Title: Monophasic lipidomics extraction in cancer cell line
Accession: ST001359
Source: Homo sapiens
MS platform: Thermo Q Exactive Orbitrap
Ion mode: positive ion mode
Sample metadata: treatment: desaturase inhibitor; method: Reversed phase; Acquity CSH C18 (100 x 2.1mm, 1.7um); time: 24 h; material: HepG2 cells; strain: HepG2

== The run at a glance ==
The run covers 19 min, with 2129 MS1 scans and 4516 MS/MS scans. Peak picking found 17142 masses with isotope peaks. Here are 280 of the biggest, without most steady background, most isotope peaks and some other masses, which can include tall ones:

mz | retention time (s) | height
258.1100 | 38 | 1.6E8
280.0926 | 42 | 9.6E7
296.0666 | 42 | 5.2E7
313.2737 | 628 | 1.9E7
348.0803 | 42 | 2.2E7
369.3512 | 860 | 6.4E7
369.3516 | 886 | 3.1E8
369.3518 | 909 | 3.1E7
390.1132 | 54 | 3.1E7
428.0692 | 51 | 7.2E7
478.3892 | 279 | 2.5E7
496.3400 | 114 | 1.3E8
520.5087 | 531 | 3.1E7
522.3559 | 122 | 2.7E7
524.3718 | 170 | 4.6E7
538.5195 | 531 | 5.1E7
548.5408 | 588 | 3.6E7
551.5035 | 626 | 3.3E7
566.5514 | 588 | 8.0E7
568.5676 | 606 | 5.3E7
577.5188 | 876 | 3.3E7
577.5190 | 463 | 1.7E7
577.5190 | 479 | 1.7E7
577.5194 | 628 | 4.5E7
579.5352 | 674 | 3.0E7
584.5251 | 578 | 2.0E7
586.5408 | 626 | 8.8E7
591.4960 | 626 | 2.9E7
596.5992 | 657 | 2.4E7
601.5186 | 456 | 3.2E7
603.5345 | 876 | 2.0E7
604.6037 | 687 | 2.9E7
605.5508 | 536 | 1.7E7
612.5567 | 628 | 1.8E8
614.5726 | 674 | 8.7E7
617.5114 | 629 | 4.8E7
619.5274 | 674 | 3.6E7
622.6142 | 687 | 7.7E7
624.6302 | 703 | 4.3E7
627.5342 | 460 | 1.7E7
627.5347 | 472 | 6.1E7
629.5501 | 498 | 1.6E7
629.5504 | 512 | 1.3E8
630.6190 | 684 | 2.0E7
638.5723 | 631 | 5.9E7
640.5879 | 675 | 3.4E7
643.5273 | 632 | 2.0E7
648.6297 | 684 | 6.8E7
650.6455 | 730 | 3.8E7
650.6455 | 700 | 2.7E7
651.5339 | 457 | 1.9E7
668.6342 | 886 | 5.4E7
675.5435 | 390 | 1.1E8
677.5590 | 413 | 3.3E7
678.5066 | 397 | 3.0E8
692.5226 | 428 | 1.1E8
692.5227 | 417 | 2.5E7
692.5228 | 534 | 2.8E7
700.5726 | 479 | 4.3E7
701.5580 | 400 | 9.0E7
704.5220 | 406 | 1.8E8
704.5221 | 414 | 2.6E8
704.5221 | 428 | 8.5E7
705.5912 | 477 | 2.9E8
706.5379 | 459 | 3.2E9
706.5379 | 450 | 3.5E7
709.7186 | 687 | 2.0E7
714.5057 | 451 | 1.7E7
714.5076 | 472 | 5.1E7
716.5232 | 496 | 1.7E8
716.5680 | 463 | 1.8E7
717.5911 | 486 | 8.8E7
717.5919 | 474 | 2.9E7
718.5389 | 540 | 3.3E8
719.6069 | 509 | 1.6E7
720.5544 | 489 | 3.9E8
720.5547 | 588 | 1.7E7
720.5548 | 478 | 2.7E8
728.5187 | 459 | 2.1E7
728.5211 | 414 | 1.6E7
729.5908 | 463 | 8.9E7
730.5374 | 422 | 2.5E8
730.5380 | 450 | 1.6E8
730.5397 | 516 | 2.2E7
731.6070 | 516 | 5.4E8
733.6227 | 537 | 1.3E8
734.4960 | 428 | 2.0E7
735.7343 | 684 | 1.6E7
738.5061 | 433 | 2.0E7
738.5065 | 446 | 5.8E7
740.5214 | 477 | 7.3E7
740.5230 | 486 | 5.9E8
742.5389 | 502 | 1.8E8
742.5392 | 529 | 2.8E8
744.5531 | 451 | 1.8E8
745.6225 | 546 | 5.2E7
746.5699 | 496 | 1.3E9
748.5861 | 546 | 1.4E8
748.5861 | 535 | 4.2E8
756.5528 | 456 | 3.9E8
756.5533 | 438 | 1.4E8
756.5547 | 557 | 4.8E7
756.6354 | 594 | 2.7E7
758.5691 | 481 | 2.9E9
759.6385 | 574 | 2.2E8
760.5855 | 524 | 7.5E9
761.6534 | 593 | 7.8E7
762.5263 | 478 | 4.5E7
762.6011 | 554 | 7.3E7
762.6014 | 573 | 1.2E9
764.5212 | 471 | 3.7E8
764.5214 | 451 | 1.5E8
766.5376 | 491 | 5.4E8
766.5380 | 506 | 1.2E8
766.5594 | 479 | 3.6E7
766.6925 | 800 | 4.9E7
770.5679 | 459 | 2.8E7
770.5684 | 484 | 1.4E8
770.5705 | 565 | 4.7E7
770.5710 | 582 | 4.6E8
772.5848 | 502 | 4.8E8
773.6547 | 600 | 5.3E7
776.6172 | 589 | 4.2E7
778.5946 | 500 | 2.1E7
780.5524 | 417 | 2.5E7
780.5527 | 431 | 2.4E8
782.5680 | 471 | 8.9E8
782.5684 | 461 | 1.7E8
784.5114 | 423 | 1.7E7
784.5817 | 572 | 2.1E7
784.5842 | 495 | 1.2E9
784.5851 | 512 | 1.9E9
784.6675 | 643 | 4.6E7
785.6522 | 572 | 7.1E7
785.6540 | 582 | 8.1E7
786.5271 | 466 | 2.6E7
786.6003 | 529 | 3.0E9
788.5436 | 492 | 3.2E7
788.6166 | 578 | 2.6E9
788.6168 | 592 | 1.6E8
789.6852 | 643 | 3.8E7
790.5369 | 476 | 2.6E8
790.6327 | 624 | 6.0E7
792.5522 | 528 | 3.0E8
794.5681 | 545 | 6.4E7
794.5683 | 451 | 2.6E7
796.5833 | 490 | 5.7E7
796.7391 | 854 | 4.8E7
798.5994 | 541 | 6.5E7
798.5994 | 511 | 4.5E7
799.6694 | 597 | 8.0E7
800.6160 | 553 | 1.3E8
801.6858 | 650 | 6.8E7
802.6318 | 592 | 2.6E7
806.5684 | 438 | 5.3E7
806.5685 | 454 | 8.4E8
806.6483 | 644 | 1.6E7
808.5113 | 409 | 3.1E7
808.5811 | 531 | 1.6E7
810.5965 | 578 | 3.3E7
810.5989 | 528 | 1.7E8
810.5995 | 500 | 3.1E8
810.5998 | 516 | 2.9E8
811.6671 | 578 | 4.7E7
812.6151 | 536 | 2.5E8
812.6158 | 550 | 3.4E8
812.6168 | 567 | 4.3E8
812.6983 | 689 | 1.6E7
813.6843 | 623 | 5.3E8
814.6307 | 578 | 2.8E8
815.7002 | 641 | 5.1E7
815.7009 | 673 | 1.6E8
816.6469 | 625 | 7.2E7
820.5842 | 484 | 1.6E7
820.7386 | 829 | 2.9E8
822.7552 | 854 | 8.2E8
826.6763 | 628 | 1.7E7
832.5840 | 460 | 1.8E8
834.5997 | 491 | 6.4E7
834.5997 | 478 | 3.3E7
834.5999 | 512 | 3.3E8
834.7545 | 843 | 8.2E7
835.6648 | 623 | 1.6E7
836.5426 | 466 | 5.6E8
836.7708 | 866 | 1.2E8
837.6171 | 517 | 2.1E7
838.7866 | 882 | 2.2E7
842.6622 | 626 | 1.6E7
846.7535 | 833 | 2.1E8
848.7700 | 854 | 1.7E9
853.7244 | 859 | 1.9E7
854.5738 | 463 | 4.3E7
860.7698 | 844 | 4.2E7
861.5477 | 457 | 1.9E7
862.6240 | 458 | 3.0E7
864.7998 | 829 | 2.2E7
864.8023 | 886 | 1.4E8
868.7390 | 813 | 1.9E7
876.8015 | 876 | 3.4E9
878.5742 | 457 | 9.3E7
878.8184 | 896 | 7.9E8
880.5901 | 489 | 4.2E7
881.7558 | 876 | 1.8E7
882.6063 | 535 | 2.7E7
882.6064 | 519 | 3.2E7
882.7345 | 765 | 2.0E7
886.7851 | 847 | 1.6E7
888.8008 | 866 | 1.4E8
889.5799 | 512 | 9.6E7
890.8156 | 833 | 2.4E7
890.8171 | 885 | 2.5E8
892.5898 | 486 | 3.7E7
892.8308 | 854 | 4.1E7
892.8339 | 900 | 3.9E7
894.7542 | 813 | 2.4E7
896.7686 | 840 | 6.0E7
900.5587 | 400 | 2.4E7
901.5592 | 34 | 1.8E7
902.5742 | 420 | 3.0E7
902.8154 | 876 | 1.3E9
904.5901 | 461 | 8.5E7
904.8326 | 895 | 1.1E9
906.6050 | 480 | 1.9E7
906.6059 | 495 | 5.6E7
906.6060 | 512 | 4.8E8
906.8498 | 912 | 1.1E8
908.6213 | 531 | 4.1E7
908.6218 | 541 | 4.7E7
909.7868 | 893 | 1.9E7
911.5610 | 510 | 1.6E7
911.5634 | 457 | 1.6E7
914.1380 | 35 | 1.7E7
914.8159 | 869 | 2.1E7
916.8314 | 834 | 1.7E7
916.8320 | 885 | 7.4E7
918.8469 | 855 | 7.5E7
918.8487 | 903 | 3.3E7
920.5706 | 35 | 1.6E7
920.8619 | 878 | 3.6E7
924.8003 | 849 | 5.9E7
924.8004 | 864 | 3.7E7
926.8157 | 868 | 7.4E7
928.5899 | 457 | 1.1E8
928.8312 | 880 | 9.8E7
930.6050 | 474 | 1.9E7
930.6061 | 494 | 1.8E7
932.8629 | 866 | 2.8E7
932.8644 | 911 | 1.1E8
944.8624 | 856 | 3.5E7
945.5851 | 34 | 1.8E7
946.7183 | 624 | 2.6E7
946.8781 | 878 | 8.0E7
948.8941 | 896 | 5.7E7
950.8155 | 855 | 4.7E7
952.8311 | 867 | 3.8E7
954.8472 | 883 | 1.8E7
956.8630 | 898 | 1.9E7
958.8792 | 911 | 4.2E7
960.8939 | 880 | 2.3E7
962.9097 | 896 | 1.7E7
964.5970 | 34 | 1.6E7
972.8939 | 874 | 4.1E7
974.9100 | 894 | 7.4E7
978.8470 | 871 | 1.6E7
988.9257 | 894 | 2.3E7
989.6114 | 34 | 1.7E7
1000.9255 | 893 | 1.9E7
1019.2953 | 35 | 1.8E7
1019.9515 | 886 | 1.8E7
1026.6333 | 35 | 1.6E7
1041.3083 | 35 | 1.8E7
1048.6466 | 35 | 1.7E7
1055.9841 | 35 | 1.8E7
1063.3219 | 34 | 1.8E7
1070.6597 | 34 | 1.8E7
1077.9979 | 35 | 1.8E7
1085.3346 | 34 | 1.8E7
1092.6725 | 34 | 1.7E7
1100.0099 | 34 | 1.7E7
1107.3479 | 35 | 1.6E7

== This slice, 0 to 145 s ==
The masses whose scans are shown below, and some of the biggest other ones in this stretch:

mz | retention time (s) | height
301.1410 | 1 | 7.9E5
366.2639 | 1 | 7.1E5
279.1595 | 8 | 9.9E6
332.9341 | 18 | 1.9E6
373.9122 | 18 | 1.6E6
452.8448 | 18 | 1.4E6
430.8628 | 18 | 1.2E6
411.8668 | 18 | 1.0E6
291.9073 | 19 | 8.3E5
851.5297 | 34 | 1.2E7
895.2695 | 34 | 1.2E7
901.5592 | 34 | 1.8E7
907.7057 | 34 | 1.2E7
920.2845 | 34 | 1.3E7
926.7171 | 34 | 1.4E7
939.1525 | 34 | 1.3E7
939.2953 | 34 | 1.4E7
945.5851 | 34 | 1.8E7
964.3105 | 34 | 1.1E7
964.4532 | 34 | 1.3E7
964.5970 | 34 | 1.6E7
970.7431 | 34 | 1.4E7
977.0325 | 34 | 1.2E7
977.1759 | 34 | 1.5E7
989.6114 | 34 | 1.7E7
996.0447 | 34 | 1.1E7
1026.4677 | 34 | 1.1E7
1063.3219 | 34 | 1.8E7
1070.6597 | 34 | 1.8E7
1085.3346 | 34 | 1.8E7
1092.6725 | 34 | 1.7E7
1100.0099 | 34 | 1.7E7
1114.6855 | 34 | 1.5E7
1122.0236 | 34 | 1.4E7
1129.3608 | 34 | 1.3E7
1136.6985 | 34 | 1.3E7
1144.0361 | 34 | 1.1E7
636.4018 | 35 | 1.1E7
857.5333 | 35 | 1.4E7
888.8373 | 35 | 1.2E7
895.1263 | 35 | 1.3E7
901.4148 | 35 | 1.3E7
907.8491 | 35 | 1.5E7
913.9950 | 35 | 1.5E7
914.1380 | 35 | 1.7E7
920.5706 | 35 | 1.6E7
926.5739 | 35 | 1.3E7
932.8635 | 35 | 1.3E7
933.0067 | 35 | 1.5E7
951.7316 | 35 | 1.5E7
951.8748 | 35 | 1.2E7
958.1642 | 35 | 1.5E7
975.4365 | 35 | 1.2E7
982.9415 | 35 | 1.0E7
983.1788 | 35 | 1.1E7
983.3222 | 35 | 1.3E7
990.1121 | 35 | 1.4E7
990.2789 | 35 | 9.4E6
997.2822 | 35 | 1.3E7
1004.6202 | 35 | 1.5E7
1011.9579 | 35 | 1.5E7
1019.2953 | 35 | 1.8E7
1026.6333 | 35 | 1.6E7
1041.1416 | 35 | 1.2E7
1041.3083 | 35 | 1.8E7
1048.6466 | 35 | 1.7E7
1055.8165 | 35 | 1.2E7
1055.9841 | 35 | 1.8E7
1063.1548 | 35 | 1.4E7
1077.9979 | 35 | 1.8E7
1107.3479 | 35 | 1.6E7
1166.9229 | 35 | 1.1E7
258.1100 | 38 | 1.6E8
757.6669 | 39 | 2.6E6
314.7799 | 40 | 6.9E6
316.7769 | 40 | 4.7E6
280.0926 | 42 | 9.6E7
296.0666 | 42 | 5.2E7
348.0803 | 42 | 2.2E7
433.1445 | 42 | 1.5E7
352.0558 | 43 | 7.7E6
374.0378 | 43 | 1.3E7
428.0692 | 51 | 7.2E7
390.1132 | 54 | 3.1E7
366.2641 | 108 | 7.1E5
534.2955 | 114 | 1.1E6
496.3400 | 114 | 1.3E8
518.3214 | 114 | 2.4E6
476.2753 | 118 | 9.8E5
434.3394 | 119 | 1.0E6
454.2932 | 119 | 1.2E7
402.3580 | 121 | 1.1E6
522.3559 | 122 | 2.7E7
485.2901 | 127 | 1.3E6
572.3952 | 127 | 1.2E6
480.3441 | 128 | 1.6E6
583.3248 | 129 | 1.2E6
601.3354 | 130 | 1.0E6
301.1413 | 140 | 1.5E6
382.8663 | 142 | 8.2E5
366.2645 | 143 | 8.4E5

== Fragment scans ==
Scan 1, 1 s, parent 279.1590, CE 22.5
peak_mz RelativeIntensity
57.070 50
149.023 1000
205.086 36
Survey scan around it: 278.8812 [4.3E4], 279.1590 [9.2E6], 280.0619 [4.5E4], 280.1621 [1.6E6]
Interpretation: Likely formula C16H22O4 ([M+H]+, ion C16H23O4+). Class: Benzene and substituted derivatives.
Possible structures for C16H22O4 [M+H]+ (probability): Dibutyl phthalate, CCCCOC(=O)c1ccccc1C(=O)OCCCC: 44%; Diisobutyl phthalate, CC(C)COC(=O)c1ccccc1C(=O)OCC(C)C: 7%; Butyl isobutyl phthalate, CCCCOC(=O)c1ccccc1C(=O)OCC(C)C: 6%; Octyl hydrogen phthalate, CCCCCCCCOC(=O)c1ccccc1C(=O)O: 5%; something else: 38%
Peak assignments: m/z 57.070 C4H9+; m/z 149.023 C8H5O3+

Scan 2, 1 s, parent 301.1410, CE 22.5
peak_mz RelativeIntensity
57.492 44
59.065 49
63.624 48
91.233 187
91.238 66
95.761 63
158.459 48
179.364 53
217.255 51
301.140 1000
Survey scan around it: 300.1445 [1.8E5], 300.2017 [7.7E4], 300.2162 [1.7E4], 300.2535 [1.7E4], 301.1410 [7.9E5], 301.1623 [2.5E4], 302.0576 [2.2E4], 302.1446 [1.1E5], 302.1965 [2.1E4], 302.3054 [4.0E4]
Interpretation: Ion formula C16H22NaO4+; adduct and structure open. Another ion of the same compound would help confirm this.

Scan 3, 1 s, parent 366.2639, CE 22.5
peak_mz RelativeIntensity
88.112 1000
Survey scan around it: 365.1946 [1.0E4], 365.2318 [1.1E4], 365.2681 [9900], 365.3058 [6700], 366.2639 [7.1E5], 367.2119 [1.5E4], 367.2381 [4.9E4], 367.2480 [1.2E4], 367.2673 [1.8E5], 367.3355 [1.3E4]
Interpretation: Ion formula probably C21H36NO4+.
Possible structures for C21H32O4 [M+NH4]+ (probability): CC(=O)C1(O)CCC2C3CCC4CC(O)CCC4(C)C3C(=O)CC21C: 19%; something else: 81%
Peak assignments: m/z 88.112 C5H14N+

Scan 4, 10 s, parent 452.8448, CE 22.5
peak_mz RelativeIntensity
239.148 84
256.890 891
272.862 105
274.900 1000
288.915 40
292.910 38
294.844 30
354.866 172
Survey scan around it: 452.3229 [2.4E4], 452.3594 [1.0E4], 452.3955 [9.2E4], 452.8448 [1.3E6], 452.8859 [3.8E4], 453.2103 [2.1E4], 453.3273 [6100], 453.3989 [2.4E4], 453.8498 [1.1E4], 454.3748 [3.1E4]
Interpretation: Reads as inorganic or metal-containing ion.

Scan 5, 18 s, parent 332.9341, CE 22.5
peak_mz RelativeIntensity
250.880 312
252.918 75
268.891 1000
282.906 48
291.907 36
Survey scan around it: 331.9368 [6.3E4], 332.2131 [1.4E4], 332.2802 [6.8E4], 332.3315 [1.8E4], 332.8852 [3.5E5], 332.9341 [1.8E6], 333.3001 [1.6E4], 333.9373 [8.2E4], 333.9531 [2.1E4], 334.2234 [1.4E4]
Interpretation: Reads as inorganic or metal-containing ion.

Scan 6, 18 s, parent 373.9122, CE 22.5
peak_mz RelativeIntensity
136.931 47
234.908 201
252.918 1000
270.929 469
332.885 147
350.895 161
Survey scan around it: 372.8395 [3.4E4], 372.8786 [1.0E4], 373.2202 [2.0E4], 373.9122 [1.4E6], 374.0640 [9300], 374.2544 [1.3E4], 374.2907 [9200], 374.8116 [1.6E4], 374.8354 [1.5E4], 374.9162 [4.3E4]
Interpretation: Reads as inorganic or metal-containing ion.

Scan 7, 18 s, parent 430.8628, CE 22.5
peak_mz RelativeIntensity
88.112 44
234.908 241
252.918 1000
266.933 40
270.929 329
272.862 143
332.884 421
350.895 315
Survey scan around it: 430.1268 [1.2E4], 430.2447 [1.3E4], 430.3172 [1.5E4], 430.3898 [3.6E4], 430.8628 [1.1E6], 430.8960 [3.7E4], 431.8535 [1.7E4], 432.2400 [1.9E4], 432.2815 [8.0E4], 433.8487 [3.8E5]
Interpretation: Reads as inorganic or metal-containing ion.

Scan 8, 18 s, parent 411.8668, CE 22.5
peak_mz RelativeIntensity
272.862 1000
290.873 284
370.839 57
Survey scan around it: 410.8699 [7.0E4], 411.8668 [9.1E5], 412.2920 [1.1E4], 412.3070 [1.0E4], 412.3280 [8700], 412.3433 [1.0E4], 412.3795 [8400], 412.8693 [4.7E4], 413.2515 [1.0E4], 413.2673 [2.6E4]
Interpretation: Reads as inorganic or metal-containing ion.

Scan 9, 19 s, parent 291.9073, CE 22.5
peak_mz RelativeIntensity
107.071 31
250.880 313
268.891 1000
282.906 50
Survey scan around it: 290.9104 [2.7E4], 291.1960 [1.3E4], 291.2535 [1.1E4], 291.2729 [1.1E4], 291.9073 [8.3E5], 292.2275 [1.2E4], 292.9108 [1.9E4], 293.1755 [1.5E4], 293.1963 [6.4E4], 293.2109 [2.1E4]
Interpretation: Reads as inorganic or metal-containing ion. This scan alone may not settle the call.

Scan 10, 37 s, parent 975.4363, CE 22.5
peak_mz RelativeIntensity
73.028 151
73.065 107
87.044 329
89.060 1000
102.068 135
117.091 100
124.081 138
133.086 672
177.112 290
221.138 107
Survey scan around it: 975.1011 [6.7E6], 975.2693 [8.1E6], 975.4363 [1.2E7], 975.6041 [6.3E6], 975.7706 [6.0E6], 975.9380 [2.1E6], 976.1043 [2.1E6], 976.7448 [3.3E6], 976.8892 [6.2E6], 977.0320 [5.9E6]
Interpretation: By mass alone: 89.060 C4H9O2+, 87.044 C4H7O2+, 73.065 C4H9O+, 73.028 C3H5O2+. The spectrum may be mixed.

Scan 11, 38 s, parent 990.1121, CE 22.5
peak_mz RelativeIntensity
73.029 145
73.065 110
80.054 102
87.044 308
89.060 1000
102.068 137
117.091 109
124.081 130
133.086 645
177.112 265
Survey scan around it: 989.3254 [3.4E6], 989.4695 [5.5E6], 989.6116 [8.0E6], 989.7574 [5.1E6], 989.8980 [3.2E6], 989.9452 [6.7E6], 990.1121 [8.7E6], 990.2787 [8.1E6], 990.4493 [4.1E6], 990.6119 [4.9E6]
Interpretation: By mass alone: 89.060 C4H9O2+, 87.044 C4H7O2+, 73.065 C4H9O+, 73.029 C3H5O2+. The spectrum may be mixed.

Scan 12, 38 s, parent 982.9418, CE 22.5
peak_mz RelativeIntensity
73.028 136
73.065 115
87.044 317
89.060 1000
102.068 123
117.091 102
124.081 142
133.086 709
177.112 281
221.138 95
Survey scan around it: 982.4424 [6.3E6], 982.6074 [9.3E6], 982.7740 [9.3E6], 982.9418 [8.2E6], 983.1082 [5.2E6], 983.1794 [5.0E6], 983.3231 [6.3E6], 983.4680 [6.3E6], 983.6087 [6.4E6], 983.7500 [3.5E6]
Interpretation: By mass alone: 89.060 C4H9O2+, 87.044 C4H7O2+, 73.065 C4H9O+, 73.028 C3H5O2+. The spectrum may be mixed.

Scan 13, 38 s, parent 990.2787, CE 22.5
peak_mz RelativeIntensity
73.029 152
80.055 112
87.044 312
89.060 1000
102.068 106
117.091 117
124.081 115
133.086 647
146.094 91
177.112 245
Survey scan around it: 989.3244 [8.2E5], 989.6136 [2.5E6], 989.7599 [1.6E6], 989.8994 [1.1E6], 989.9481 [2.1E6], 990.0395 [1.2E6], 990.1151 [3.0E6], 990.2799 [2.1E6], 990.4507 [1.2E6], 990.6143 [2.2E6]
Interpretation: By mass alone: 89.060 C4H9O2+, 87.044 C4H7O2+, 73.029 C3H5O2+. The spectrum may be mixed.

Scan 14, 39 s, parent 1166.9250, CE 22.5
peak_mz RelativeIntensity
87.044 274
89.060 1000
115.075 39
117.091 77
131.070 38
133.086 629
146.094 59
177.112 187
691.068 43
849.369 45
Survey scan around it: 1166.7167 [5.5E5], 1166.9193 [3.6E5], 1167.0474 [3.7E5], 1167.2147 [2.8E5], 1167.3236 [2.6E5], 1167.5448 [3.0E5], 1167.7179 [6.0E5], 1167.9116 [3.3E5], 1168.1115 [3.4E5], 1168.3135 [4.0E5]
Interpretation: By mass alone: 89.060 C4H9O2+, 87.044 C4H7O2+. The spectrum may be mixed.

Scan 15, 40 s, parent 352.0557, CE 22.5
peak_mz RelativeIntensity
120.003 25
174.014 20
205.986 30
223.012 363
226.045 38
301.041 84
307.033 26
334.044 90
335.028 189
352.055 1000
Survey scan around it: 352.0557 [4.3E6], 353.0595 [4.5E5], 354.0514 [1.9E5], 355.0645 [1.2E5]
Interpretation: Precursor loses NH3 to 335.028, H2O to 334.044, C5H7NO3 to 223.012.

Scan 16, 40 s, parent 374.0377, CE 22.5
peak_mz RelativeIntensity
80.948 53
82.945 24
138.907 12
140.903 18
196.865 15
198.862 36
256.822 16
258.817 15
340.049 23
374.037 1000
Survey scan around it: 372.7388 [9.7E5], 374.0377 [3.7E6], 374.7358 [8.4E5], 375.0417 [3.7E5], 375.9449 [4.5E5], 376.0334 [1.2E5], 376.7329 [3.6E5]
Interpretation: Reads as inorganic or metal-containing ion.

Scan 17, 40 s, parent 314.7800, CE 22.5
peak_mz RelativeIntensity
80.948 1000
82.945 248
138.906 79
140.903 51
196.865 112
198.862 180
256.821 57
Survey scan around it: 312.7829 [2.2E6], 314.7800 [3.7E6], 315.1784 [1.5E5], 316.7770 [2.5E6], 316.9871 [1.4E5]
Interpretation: Reads as inorganic or metal-containing ion.

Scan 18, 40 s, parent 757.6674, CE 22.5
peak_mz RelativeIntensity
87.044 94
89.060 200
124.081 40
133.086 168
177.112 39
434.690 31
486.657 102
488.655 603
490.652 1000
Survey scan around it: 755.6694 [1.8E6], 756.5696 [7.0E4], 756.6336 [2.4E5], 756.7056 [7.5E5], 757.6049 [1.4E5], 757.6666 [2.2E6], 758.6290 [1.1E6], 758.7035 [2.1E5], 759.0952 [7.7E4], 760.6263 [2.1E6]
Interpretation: By mass alone: 89.060 C4H9O2+, 87.044 C4H7O2+.

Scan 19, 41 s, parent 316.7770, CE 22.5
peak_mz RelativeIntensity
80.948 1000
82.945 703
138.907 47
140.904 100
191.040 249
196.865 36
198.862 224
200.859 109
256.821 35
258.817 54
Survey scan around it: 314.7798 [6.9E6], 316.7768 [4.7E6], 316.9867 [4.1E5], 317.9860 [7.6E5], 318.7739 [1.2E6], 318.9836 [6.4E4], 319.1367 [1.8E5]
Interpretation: Reads as inorganic or metal-containing ion.

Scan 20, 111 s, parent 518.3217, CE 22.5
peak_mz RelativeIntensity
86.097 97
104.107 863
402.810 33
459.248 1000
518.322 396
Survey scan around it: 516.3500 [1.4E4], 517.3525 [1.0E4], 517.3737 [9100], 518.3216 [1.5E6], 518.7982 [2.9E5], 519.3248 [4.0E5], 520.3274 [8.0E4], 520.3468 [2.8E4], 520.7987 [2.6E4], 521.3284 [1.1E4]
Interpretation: Probably LPC 16:0, C24H50NO7P, as [M+Na]+.
Peak assignments: m/z 86.097 C5H12N+; m/z 104.107 C5H14NO+; m/z 459.248 C21H41NaO7P+ (loss of C3H9N); m/z 518.322 C24H50NNaO7P+ (precursor)

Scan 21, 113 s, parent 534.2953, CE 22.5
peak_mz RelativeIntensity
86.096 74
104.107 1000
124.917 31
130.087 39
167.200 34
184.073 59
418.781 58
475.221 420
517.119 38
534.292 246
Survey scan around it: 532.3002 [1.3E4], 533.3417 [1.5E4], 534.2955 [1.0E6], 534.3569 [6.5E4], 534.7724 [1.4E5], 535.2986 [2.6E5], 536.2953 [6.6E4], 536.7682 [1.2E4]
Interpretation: Comes out with scan 20, and together they fit one molecule, C24H50NO7P, as [M+Na]+ there and [M+K]+ here. Probably LPC 16:0, C24H50NO7P, as [M+K]+.
Peak assignments: m/z 86.096 C5H12N+; m/z 104.107 C5H14NO+; m/z 475.221 C21H41KO7P+ (loss of C3H9N); m/z 534.292 C24H50KNO7P+ (precursor)

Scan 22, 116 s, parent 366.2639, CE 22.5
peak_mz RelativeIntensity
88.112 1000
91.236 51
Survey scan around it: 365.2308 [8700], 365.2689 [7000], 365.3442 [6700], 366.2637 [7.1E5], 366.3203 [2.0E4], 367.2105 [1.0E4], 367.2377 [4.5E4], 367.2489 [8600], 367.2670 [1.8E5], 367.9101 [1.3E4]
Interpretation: Ion formula probably C21H36NO4+.
Possible structures for C21H32O4 [M+NH4]+ (probability): CC(=O)C1(O)CCC2C3CCC4CC(O)CCC4(C)C3C(=O)CC21C: 15%; something else: 85%
Peak assignments: m/z 88.112 C5H14N+

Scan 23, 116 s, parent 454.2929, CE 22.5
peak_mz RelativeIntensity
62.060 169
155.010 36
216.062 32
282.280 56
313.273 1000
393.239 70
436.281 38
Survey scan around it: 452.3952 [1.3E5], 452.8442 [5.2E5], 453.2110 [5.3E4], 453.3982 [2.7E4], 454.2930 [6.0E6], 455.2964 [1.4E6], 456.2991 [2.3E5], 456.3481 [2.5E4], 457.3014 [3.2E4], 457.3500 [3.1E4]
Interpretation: lysophosphatidylethanolamine; LPE 16:0; C21H44NO7P; [M+H]+.
Peak assignments: m/z 62.060 C2H8NO+; m/z 282.280 C18H36NO+; m/z 313.273 C19H37O3+; m/z 393.239 C19H38O6P+ (loss of C2H7NO)

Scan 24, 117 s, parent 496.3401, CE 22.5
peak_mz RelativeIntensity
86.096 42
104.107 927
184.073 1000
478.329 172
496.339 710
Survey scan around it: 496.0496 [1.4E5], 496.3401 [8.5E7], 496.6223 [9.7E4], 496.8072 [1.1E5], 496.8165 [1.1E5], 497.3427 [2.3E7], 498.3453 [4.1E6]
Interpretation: Elutes with scan 20, and together they fit one molecule, C24H50NO7P, as [M+Na]+ there and [M+H]+ here. Level 3: LPC 16:0 | C24H50NO7P | [M+H]+.
Peak assignments: m/z 86.096 C5H12N+; m/z 104.107 C5H14NO+; m/z 184.073 C5H15NO4P+; m/z 478.329 C24H49NO6P+ (loss of H2O); m/z 496.339 C24H51NO7P+ (precursor)

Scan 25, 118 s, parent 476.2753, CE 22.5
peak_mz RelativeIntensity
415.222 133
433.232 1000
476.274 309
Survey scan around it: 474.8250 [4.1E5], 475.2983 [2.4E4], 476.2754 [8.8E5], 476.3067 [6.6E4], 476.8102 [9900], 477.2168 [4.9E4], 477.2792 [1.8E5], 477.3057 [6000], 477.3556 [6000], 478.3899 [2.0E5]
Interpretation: Appears at about the same time as scan 23, and together they fit one molecule, C21H44NO7P, as [M+H]+ there and [M+Na]+ here. Probably LPE 16:0, C21H44NO7P, as [M+Na]+.
Peak assignments: m/z 415.222 C19H37NaO6P+ (loss of C2H7NO); m/z 433.232 C19H39NaO7P+ (loss of C2H5N); m/z 476.274 C21H44NNaO7P+ (precursor)

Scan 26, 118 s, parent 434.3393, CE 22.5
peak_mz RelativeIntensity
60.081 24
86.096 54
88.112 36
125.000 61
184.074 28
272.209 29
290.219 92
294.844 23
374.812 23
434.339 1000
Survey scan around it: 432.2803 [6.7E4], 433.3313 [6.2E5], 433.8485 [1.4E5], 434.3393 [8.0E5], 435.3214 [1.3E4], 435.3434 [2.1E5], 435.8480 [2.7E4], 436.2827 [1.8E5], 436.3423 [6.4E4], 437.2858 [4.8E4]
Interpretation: Likely formula C23H48NO4P ([M+H]+, ion C23H49NO4P+).
Possible structures for C23H48NO4P [M+H]+ (probability): [(Z)-octadec-8-enyl] 2-(trimethylazaniumyl)ethyl phosphate, CCCCCCCCCC=CCCCCCCCOP(=O)([O-])OCC[N+](C)(C)C: 12%; oleylphosphocholine, CCCCCCCCC=CCCCCCCCCOP(=O)([O-])OCC[N+](C)(C)C: 11%; [(E)-octadec-2-enyl] 2-(trimethylazaniumyl)ethyl phosphate, CCCCCCCCCCCCCCCC=CCOP(=O)([O-])OCC[N+](C)(C)C: 10%; CCCCCCCCCCCCCC=CCCCOP(=O)([O-])OCC[N+](C)(C)C: 8%; something else: 59%
Peak assignments: m/z 60.081 C3H10N+; m/z 86.096 C5H12N+; m/z 88.112 C5H14N+; m/z 125.000 C2H6O4P+; m/z 184.074 C5H15NO4P+; m/z 434.339 C23H49NO4P+ (precursor)

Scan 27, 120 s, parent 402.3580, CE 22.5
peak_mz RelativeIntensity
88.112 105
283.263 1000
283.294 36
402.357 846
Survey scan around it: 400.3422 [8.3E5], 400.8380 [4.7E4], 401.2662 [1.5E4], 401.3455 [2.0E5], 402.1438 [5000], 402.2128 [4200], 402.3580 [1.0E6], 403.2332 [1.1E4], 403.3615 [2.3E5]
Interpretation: Ion formula probably C23H48NO4+.
Possible structures (probability): 2-hexadecanoyloxyethyl-bis(2-hydroxyethyl)-methylazanium, CCCCCCCCCCCCCCCC(=O)OCC[N+](C)(CCO)CCO as [M]+: 5%; CCCCCCCCCCCCCCCC(=O)OCCN(C)CCOCCO as [M+H]+ (in silico): 4%; 12-(oxan-2-yloxy)octadecanoic acid, CCCCCCC(CCCCCCCCCCC(=O)O)OC1CCCCO1 as [M+NH4]+: 4%; something else: 87%
Peak assignments: m/z 88.112 C5H14N+; m/z 283.263 C18H35O2+; m/z 402.357 C23H48NO4+ (precursor)

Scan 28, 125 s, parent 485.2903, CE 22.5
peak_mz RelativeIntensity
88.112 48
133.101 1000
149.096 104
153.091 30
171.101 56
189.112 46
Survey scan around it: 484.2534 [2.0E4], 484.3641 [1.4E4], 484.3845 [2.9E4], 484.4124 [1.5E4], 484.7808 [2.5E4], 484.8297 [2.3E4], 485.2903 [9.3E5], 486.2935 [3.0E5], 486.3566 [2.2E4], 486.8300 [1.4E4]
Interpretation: Likely CCCc1ccc(C2OC(C(O)CO)C3OC(c4ccc(CCC)cc4)OC(CCC)C3O2)cc1 (C29H40O6, [M+H]+). Class: Benzene and substituted derivatives.
Possible structures for C29H40O6 [M+H]+ (probability): CCCc1ccc(C2OC(C(O)CO)C3OC(c4ccc(CCC)cc4)OC(CCC)C3O2)cc1: 71%; something else: 29%
Peak assignments: m/z 133.101 C10H13+; m/z 149.096 C10H13O+; m/z 171.101 C9H15O3+; m/z 189.112 C9H17O4+

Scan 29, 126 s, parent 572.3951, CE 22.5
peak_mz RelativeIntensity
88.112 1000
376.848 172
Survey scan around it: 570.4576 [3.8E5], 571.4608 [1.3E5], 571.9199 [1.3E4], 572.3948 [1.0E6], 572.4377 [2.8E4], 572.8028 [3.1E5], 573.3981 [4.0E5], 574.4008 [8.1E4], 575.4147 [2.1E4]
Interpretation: By mass alone: 88.112 C5H14N+. Candidate ion formulas, none certain: C34H54NO6+, score 0.18.

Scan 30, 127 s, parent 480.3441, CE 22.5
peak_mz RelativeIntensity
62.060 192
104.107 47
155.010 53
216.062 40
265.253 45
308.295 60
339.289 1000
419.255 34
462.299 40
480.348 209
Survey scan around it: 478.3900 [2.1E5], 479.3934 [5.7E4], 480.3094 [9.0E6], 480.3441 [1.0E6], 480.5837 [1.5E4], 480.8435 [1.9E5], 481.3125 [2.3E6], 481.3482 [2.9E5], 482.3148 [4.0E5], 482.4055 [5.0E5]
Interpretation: A weak lead: LPE O-19:1, C24H50NO6P, [M+H]+. The spectrum may be mixed.
Peak assignments: m/z 62.060 C2H8NO+; m/z 104.107 C5H14NO+; m/z 155.010 C3H8O5P+; m/z 265.253 C18H33O+; m/z 308.295 C20H38NO+; m/z 339.289 C21H39O3+; m/z 480.348 C24H51NO6P+ (precursor)

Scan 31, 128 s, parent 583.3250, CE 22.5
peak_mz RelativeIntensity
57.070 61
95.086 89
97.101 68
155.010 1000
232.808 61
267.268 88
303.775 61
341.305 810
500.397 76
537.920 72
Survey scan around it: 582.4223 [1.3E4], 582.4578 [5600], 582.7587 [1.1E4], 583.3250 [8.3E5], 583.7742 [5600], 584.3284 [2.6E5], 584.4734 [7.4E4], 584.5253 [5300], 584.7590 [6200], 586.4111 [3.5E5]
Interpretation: Probably LPI 18:0, C27H53O12P, as [M+H-H2O]+.
Peak assignments: m/z 57.070 C4H9+; m/z 95.086 C7H11+; m/z 97.101 C7H13+; m/z 155.010 C3H8O5P+; m/z 267.268 C18H35O+; m/z 341.305 C21H41O3+

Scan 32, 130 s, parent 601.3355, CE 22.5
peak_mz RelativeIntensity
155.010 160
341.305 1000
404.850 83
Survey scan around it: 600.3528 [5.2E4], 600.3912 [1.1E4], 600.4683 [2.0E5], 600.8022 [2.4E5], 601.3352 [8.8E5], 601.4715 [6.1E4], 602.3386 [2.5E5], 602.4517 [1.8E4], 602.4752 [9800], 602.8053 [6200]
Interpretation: Probably LPI 18:0, C27H53O12P, as [M+H]+.
Peak assignments: m/z 155.010 C3H8O5P+; m/z 341.305 C21H41O3+

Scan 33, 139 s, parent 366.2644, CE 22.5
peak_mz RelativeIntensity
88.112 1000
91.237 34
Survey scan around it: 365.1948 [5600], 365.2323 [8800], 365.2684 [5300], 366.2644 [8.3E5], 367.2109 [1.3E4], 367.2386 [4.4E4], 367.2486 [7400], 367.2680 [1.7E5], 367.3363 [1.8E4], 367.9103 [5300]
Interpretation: Ion formula C21H36NO4+; adduct and structure open. This scan alone may not settle the call.
Peak assignments: m/z 88.112 C5H14N+

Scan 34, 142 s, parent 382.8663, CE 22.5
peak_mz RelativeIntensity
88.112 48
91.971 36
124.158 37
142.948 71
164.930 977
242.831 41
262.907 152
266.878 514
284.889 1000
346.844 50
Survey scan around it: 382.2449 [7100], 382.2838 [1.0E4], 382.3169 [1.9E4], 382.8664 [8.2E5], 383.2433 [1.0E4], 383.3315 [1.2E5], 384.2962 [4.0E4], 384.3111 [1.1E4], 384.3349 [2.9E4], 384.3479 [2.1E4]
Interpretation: Reads as inorganic or metal-containing ion.

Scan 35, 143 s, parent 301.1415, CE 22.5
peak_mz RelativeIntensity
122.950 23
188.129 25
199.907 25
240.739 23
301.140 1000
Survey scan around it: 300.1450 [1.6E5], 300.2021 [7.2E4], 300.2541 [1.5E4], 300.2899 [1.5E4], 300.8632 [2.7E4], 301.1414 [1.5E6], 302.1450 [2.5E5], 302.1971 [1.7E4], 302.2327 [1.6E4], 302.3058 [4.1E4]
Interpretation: Ion formula probably C16H22NaO4+.

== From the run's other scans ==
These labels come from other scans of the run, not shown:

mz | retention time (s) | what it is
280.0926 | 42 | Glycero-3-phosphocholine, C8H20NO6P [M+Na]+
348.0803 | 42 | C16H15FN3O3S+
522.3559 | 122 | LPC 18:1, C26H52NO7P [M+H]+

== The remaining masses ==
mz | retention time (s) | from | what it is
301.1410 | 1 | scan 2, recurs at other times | probably C16H22NaO4+ (perhaps background, or a peak's tail)
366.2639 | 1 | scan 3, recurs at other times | tentatively C21H36NO4+ (perhaps background, or a peak's tail)
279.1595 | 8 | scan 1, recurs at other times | probably C16H22O4 [M+H]+ (perhaps background, or a peak's tail)
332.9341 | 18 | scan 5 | probably an inorganic or metal-containing ion
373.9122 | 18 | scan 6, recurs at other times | probably an inorganic or metal-containing ion (perhaps background, or a peak's tail)
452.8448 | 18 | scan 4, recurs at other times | probably an inorganic or metal-containing ion (perhaps background, or a peak's tail)
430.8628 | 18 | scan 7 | probably an inorganic or metal-containing ion
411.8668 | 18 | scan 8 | probably an inorganic or metal-containing ion
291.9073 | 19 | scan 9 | probably an inorganic or metal-containing ion
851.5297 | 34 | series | probably an ethoxylated polymer, one of a series 44.026 Da apart in neutral mass
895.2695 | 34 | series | probably an ethoxylated polymer, one of a series 44.026 Da apart in neutral mass
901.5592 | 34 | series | probably an ethoxylated polymer, one of a series 44.026 Da apart in neutral mass
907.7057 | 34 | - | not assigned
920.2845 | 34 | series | probably an ethoxylated polymer, one of a series 44.026 Da apart in neutral mass
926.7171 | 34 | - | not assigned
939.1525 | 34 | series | probably an ethoxylated polymer, one of a series 44.026 Da apart in neutral mass
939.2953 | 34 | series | probably an ethoxylated polymer, one of a series 44.026 Da apart in neutral mass
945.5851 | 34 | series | probably an ethoxylated polymer, one of a series 44.026 Da apart in neutral mass
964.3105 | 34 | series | probably an ethoxylated polymer, one of a series 44.026 Da apart in neutral mass
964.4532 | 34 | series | probably an ethoxylated polymer, one of a series 44.026 Da apart in neutral mass
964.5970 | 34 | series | probably an ethoxylated polymer, one of a series 44.026 Da apart in neutral mass
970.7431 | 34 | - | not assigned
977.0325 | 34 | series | probably an ethoxylated polymer, one of a series 44.026 Da apart in neutral mass
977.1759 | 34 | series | probably an ethoxylated polymer, one of a series 44.026 Da apart in neutral mass
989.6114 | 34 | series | probably an ethoxylated polymer, one of a series 44.026 Da apart in neutral mass
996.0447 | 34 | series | probably an ethoxylated polymer, one of a series 44.026 Da apart in neutral mass
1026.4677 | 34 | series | probably an ethoxylated polymer, one of a series 44.026 Da apart in neutral mass
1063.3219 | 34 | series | probably an ethoxylated polymer, one of a series 44.026 Da apart in neutral mass
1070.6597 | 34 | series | probably an ethoxylated polymer, one of a series 44.026 Da apart in neutral mass
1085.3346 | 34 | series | probably an ethoxylated polymer, one of a series 44.026 Da apart in neutral mass
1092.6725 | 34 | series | probably an ethoxylated polymer, one of a series 44.026 Da apart in neutral mass
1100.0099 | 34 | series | probably an ethoxylated polymer, one of a series 44.026 Da apart in neutral mass
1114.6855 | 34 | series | probably an ethoxylated polymer, one of a series 44.026 Da apart in neutral mass
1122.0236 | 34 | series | probably an ethoxylated polymer, one of a series 44.026 Da apart in neutral mass
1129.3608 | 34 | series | probably an ethoxylated polymer, one of a series 44.026 Da apart in neutral mass
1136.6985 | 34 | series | probably an ethoxylated polymer, one of a series 44.026 Da apart in neutral mass
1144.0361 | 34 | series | probably an ethoxylated polymer, one of a series 44.026 Da apart in neutral mass
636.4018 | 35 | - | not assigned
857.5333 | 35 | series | probably an ethoxylated polymer, one of a series 44.026 Da apart in neutral mass
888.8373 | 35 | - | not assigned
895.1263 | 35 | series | probably an ethoxylated polymer, one of a series 44.026 Da apart in neutral mass
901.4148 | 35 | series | probably an ethoxylated polymer, one of a series 44.026 Da apart in neutral mass
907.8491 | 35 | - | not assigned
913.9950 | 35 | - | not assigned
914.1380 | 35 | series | probably an ethoxylated polymer, one of a series 44.026 Da apart in neutral mass
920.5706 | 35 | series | probably an ethoxylated polymer, one of a series 44.026 Da apart in neutral mass
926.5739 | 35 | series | probably an ethoxylated polymer, one of a series 44.026 Da apart in neutral mass
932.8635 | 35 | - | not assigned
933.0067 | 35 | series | probably an ethoxylated polymer, one of a series 44.026 Da apart in neutral mass
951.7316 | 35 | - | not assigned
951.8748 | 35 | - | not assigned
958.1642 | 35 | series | probably an ethoxylated polymer, one of a series 44.026 Da apart in neutral mass
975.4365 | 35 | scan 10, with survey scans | probably an isotope peak of 975.1021
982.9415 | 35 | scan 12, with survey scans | probably an isotope peak of 982.2726
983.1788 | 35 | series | probably an ethoxylated polymer, one of a series 44.026 Da apart in neutral mass
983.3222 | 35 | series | probably an ethoxylated polymer, one of a series 44.026 Da apart in neutral mass
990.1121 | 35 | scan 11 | not assigned
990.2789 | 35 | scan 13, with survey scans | probably an isotope peak of 989.6114
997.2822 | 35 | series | probably an ethoxylated polymer, one of a series 44.026 Da apart in neutral mass
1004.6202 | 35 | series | probably an ethoxylated polymer, one of a series 44.026 Da apart in neutral mass
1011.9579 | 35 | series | probably an ethoxylated polymer, one of a series 44.026 Da apart in neutral mass
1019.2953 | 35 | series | probably an ethoxylated polymer, one of a series 44.026 Da apart in neutral mass
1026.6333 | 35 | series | probably an ethoxylated polymer, one of a series 44.026 Da apart in neutral mass
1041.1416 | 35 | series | probably an ethoxylated polymer, one of a series 44.026 Da apart in neutral mass
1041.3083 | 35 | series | probably an ethoxylated polymer, one of a series 44.026 Da apart in neutral mass
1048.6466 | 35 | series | probably an ethoxylated polymer, one of a series 44.026 Da apart in neutral mass
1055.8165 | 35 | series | probably an ethoxylated polymer, one of a series 44.026 Da apart in neutral mass
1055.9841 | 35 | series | probably an ethoxylated polymer, one of a series 44.026 Da apart in neutral mass
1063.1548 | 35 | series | probably an ethoxylated polymer, one of a series 44.026 Da apart in neutral mass
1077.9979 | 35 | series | probably an ethoxylated polymer, one of a series 44.026 Da apart in neutral mass
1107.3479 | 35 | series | probably an ethoxylated polymer, one of a series 44.026 Da apart in neutral mass
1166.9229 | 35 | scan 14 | not assigned
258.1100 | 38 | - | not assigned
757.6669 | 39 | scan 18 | not assigned
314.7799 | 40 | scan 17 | probably an inorganic or metal-containing ion
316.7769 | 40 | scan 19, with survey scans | probably an isotope peak of 314.7799
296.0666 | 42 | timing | probably [M+K]+ of the molecule that gives 280.0926 (Glycero-3-phosphocholine)
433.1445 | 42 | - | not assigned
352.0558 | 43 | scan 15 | not assigned
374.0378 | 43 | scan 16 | probably an inorganic or metal-containing ion
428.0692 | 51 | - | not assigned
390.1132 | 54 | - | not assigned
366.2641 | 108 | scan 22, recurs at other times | tentatively C21H36NO4+ (perhaps background, or a peak's tail)
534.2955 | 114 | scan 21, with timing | probably [M+K]+ of the molecule that gives 496.3400 (LPC 16:0)
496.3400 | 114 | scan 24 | LPC 16:0, C24H50NO7P [M+H]+
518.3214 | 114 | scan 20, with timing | probably [M+Na]+ of the molecule that gives 496.3400 (LPC 16:0)
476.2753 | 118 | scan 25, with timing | probably [M+Na]+ of the molecule that gives 454.2932 (LPE 16:0)
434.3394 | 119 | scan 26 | probably C23H48NO4P [M+H]+
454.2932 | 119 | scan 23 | LPE 16:0, C21H44NO7P [M+H]+
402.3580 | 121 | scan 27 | tentatively C23H48NO4+
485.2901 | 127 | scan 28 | likely CCCc1ccc(C2OC(C(O)CO)C3OC(c4ccc(CCC)cc4)OC(CCC)C3O2)cc1, C29H40O6 [M+H]+
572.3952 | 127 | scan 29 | not assigned
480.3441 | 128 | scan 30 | tentatively LPE O-19:1, C24H50NO6P [M+H]+ (the spectrum may be mixed)
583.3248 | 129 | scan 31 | likely LPI 18:0, C27H53O12P [M+H-H2O]+
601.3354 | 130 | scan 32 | likely LPI 18:0, C27H53O12P [M+H]+
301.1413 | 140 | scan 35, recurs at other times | tentatively C16H22NaO4+ (perhaps background, or a peak's tail)
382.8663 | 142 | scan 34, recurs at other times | probably an inorganic or metal-containing ion (perhaps background, or a peak's tail)
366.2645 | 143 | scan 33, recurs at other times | probably C21H36NO4+ (perhaps background, or a peak's tail)

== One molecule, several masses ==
- At 42 s, 2 masses probably come from one molecule, Glycero-3-phosphocholine (C8H20NO6P): 280.0926 [M+Na]+ and 296.0666 [M+K]+.
- At 114 s, 3 masses probably come from one molecule, LPC 16:0 (C24H50NO7P): 496.3400 [M+H]+, 518.3214 [M+Na]+ and 534.2955 [M+K]+.
- At 119 s, 2 masses probably come from one molecule, LPE 16:0 (C21H44NO7P): 454.2932 [M+H]+ and 476.2753 [M+Na]+.